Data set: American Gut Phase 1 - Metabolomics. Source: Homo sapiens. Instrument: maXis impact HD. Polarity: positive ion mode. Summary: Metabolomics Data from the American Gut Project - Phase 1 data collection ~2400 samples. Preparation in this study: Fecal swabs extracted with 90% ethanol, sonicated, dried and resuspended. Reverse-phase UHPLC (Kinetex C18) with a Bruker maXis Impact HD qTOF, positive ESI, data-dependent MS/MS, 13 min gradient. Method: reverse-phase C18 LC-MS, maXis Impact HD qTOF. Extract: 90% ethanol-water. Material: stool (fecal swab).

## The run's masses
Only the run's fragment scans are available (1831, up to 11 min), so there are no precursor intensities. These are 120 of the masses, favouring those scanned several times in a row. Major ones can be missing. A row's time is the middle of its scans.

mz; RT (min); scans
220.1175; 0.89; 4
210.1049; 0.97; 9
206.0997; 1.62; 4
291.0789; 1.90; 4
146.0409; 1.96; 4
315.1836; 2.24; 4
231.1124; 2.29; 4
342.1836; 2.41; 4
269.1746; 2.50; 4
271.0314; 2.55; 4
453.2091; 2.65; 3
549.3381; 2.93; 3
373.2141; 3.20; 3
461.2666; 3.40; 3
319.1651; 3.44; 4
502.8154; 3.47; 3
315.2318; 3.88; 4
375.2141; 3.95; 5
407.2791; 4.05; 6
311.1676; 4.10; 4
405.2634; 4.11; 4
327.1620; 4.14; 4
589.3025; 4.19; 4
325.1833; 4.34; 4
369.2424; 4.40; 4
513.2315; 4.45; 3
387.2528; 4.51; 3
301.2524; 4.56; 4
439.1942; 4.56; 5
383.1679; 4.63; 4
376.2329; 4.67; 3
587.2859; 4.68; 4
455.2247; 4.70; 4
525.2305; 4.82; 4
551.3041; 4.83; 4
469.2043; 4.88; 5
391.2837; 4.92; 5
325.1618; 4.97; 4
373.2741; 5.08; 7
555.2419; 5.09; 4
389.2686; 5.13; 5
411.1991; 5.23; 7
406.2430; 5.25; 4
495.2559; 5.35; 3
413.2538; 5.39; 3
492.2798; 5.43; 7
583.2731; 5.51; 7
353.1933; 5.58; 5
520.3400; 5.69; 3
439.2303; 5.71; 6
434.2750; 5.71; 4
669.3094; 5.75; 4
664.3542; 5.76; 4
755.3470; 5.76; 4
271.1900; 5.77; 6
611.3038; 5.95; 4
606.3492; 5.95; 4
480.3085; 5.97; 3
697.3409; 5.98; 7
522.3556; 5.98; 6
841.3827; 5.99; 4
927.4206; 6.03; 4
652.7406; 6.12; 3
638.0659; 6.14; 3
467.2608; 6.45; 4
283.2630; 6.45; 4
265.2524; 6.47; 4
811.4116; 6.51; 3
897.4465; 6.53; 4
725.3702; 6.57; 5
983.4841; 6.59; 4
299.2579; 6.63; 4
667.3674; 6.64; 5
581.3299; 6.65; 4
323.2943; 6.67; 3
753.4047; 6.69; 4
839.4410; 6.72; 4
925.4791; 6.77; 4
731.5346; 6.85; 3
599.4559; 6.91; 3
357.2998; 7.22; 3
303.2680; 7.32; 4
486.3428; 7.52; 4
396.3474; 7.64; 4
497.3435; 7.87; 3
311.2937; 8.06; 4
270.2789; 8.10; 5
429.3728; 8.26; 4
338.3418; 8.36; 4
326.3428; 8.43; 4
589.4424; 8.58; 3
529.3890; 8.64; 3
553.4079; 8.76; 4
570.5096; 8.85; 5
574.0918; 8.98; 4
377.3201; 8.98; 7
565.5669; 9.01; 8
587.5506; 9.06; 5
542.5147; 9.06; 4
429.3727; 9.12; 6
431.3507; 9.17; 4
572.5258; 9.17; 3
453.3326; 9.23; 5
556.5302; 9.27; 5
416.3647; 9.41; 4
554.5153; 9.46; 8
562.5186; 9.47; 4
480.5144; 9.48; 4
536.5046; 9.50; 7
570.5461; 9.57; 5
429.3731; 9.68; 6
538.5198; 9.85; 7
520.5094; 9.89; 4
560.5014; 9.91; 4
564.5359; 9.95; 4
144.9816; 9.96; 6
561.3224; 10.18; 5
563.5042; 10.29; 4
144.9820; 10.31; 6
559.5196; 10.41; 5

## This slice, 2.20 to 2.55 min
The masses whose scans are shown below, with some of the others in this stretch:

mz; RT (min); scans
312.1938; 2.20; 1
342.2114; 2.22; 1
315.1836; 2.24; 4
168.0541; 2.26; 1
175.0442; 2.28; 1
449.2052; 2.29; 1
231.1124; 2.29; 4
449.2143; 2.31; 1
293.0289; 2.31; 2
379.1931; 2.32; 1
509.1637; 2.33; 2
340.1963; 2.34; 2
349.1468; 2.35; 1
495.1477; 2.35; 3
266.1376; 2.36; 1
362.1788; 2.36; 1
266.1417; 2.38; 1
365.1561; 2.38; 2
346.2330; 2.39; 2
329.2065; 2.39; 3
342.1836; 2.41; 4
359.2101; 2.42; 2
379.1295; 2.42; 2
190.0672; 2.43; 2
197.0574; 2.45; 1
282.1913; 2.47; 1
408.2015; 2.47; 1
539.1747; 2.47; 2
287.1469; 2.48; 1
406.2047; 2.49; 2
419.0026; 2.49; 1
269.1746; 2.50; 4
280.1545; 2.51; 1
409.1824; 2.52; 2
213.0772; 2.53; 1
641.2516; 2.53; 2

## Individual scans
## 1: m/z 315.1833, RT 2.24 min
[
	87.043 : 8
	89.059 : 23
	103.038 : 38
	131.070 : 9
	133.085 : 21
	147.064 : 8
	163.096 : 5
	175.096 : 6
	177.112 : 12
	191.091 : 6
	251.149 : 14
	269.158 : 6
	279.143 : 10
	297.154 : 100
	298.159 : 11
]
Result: Likely magnesium adduct ion: MgC15H31O3S+. Estimated probability 0.50.

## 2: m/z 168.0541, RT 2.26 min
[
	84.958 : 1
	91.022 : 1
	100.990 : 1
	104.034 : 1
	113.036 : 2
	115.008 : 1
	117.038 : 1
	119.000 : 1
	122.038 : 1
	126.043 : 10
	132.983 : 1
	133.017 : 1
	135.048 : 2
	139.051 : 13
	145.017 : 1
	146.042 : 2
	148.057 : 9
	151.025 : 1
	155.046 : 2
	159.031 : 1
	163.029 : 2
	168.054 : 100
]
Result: Losses from the precursor: C2H2O to 126.043.

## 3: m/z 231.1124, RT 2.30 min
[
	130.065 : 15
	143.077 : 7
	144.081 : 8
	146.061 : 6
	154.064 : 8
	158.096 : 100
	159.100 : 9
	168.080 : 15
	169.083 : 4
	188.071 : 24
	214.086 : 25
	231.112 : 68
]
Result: [M+H]+ of C13H14N2O2, probably Tetrahydroharman-3-carboxylic acid, CC1NC(C(=O)O)Cc2c1[nH]c1ccccc21. Estimated probability 0.73. Class: Harmala alkaloids.
Possible structures for C13H14N2O2 [M+H]+ (probability): Tetrahydroharman-3-carboxylic acid, CC1NC(C(=O)O)Cc2c1[nH]c1ccccc21 0.73 | other 0.27
Peaks: 231.112 C13H15N2O2+ (precursor) | 214.086 C13H12NO2+ loss of NH3 | 168.080 C12H10N+ loss of CH5NO2 | 158.096 C11H12N+ loss of C2H3NO2 | 154.064 C11H8N+ loss of C2H7NO2 | 146.061 C9H8NO+ loss of C4H7NO | 144.081 C10H10N+ loss of C3H5NO2 | 130.065 C9H8N+ indolylmethyl (quinolinium)

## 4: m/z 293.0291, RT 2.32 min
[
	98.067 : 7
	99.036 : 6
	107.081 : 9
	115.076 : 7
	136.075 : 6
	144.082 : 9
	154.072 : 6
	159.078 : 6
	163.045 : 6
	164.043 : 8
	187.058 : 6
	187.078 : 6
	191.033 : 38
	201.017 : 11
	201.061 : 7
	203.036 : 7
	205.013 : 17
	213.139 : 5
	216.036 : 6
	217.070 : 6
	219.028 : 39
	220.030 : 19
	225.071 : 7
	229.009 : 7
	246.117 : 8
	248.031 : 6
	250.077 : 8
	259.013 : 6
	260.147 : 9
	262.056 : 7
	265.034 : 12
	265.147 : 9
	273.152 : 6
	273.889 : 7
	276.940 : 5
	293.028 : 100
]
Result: Likely formula C13H8O8 ([M+H]+, ion C13H9O8+).

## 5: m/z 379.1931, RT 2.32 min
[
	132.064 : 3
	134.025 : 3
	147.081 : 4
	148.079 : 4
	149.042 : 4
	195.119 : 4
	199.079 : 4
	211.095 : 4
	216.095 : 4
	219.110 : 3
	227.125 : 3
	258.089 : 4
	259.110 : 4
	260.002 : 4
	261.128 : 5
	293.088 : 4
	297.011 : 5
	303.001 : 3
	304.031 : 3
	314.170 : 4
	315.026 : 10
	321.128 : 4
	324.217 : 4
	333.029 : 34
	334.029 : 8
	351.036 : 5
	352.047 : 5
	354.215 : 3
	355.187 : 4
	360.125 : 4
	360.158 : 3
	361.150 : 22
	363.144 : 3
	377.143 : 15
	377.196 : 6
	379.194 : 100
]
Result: Tentative composition C15H32NaO9+. Another ion of the same compound would help confirm this.

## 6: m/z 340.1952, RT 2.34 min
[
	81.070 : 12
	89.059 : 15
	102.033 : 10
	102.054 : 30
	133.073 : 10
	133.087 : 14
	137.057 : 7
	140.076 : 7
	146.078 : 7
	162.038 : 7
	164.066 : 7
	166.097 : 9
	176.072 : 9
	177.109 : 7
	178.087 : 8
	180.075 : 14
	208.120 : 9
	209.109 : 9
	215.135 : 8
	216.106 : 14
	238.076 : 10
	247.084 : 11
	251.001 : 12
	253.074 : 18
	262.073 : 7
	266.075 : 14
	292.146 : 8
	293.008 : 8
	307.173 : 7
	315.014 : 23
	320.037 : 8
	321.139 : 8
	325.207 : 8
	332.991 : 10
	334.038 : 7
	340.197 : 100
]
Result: Small ions: 102.054 C4H8NO2+, 102.033 C7H4N+, 89.059 C4H9O2+, 81.070 C6H9+. Possible markers: 89.059 (polyethylene glycol unit).

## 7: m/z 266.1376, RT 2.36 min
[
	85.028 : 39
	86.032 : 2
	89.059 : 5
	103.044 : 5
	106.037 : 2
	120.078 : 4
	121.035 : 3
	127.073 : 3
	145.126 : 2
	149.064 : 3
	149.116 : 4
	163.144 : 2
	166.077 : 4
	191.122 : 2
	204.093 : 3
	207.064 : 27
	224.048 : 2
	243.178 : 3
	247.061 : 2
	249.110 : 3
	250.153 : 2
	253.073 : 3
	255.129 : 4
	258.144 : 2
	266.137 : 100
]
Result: Tentative composition C14H20NO4+. This scan alone may not settle the call. Estimated probability 0.78.
Peaks: 266.137 C14H20NO4+ (precursor) | 207.064 C11H11O4+ loss of C3H9N | 166.077 C13H10+• | 85.028 C4H5O2+

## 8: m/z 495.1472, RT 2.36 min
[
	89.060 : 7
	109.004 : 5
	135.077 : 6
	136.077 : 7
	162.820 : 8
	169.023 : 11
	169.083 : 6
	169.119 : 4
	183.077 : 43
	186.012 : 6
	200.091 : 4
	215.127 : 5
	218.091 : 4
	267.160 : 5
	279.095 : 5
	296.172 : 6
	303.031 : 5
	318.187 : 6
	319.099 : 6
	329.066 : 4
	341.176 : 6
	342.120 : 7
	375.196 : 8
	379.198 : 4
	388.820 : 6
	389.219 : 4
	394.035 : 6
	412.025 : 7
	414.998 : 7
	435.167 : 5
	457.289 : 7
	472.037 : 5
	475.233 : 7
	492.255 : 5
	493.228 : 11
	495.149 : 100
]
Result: Small ions: 169.023 C6H5N2O4+, 89.060 C4H9O2+. Possible markers: 89.060 (polyethylene glycol unit).

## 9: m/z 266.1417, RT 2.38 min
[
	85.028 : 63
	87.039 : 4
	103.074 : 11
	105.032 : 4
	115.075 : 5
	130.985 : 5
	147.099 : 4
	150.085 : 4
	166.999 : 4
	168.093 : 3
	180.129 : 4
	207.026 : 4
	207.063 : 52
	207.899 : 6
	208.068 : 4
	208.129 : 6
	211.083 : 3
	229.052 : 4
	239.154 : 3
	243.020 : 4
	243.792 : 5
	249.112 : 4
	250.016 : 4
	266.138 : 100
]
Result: Small ions: 115.075 C6H11O2+.

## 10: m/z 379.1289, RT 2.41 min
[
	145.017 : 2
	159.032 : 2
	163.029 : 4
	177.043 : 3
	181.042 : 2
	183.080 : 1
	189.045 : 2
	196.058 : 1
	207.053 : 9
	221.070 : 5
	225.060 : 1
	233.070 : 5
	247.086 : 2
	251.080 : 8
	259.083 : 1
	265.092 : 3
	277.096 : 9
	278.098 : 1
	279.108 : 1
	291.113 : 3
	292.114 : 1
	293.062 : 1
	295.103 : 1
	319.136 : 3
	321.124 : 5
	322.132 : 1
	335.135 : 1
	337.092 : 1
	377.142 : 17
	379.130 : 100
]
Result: Losses from the precursor: C5H8O4 to 247.086, C6H10O4 to 233.070.

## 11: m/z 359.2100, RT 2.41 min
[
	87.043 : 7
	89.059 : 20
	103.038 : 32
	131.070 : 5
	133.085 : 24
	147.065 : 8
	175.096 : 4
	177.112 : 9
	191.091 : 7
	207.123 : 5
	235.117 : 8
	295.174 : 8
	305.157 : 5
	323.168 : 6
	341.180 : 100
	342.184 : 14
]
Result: Likely magnesium adduct ion: MgC17H35O4S+. Estimated probability 0.81.

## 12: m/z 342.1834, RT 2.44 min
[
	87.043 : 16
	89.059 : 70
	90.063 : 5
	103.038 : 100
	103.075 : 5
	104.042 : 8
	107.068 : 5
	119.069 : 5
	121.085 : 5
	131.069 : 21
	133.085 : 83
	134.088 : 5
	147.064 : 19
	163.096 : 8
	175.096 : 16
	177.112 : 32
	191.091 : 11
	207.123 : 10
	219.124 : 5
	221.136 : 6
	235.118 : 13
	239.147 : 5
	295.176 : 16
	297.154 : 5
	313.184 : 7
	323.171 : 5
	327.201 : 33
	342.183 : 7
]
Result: Likely magnesium adduct ion: MgC11H30N2O8+. Estimated probability 0.59.

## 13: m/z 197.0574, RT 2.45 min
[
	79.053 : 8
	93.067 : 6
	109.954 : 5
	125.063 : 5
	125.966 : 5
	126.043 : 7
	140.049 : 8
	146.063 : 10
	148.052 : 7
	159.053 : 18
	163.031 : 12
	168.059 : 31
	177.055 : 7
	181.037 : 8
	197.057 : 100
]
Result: Tentative composition C11H10NaO2+. Another ion of the same compound would help confirm this.

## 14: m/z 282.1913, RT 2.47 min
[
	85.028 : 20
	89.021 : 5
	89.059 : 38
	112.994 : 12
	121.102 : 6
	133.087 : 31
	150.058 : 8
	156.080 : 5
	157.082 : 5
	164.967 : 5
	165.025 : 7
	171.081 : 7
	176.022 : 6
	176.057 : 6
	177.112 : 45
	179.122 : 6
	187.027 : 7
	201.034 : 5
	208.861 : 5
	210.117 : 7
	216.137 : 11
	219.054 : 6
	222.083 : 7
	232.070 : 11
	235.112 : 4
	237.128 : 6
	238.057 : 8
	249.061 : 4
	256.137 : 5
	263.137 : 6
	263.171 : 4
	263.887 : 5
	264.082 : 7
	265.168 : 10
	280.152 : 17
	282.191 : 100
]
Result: Tentative composition C12H28NO6+.

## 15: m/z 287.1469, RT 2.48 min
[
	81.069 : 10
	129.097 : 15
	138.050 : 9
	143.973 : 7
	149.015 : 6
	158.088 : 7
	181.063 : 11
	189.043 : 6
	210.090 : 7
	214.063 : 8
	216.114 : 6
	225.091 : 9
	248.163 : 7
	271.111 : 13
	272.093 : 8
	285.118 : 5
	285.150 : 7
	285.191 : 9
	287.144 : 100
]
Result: Tentative composition C12H24NaO6+. Another ion of the same compound would help confirm this.

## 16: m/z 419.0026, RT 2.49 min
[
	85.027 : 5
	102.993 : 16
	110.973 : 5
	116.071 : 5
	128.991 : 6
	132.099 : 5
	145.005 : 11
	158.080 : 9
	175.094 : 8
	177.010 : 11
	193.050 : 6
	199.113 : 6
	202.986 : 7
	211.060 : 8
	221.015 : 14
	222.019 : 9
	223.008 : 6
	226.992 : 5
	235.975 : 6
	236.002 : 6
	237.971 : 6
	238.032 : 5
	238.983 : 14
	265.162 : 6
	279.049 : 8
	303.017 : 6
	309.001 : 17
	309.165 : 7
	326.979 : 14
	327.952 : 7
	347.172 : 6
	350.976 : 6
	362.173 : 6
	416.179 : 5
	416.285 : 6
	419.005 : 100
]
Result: Tentative composition C12H19Cl3NaO8+. This scan alone may not settle the call.

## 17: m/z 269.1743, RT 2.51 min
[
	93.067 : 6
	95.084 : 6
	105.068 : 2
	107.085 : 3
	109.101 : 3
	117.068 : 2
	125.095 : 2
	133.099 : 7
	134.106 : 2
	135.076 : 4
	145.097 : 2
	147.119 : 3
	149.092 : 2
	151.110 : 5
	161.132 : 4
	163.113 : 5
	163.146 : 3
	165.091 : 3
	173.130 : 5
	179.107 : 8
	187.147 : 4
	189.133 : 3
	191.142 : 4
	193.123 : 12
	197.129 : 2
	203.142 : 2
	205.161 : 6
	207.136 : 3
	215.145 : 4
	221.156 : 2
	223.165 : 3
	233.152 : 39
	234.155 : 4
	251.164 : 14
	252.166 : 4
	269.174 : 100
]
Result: Ion formula C15H25O4+; adduct and structure open. This scan alone may not settle the call. Estimated probability 0.96.
Peaks: 269.174 C15H25O4+ (precursor) | 251.164 C15H23O3+ loss of H2O | 233.152 C15H21O2+ loss of 2 H2O | 203.142 C14H19O+ | 191.142 C13H19O+ loss of C2H6O3 | 187.147 C14H19+ | 179.107 C11H15O2+ loss of C4H10O2 | 165.091 C10H13O2+ | 161.132 C12H17+ | 125.095 C8H13O+ | 109.101 C8H13+ | 107.085 C8H11+ | 95.084 C7H11+

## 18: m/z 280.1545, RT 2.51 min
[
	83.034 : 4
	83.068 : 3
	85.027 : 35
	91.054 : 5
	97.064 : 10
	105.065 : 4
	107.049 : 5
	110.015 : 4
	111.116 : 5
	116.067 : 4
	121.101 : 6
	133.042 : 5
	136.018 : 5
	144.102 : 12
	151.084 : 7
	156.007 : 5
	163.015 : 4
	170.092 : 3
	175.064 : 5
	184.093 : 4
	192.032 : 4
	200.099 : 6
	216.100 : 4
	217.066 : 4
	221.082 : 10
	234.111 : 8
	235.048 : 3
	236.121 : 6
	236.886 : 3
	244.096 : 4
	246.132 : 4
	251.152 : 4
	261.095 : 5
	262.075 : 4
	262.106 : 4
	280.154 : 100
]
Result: Tentative composition C15H22NO4+.

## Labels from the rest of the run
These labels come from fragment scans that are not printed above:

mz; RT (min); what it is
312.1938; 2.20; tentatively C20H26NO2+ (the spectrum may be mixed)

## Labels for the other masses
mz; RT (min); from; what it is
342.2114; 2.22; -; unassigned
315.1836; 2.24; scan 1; probably a magnesium adduct ion, in a PEG-type series, so probably a contaminant
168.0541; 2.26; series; probably an ethoxylated polymer, in a series 44.026 Da apart in neutral mass
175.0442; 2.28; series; probably an ethoxylated polymer, in a series 44.026 Da apart in neutral mass
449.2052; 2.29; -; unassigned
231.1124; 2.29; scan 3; likely Tetrahydroharman-3-carboxylic acid, C13H14N2O2 [M+H]+
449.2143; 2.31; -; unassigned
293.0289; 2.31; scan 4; probably C13H8O8 [M+H]+
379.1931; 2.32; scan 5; tentatively C15H32NaO9+
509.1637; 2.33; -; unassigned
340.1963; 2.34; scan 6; unassigned
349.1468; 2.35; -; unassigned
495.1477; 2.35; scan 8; unassigned
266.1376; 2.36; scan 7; tentatively C14H20NO4+
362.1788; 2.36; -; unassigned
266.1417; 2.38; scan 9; unassigned
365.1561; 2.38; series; probably an ethoxylated polymer, in a series 44.026 Da apart in neutral mass
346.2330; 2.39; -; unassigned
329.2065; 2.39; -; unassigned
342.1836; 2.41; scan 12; probably a magnesium adduct ion, in a PEG-type series, so probably a contaminant
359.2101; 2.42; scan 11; probably a magnesium adduct ion, in a PEG-type series, so probably a contaminant
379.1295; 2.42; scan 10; unassigned
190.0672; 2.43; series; probably an ethoxylated polymer, in a series 44.026 Da apart in neutral mass
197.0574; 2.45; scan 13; tentatively C11H10NaO2+, in a PEG-type series, so probably a contaminant
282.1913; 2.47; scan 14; tentatively C12H28NO6+
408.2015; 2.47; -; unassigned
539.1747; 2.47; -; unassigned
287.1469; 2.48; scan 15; tentatively C12H24NaO6+
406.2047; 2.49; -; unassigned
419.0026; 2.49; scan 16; tentatively C12H19Cl3NaO8+
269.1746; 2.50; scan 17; probably C15H25O4+
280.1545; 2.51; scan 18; tentatively C15H22NO4+
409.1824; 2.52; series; probably an ethoxylated polymer, in a series 44.026 Da apart in neutral mass
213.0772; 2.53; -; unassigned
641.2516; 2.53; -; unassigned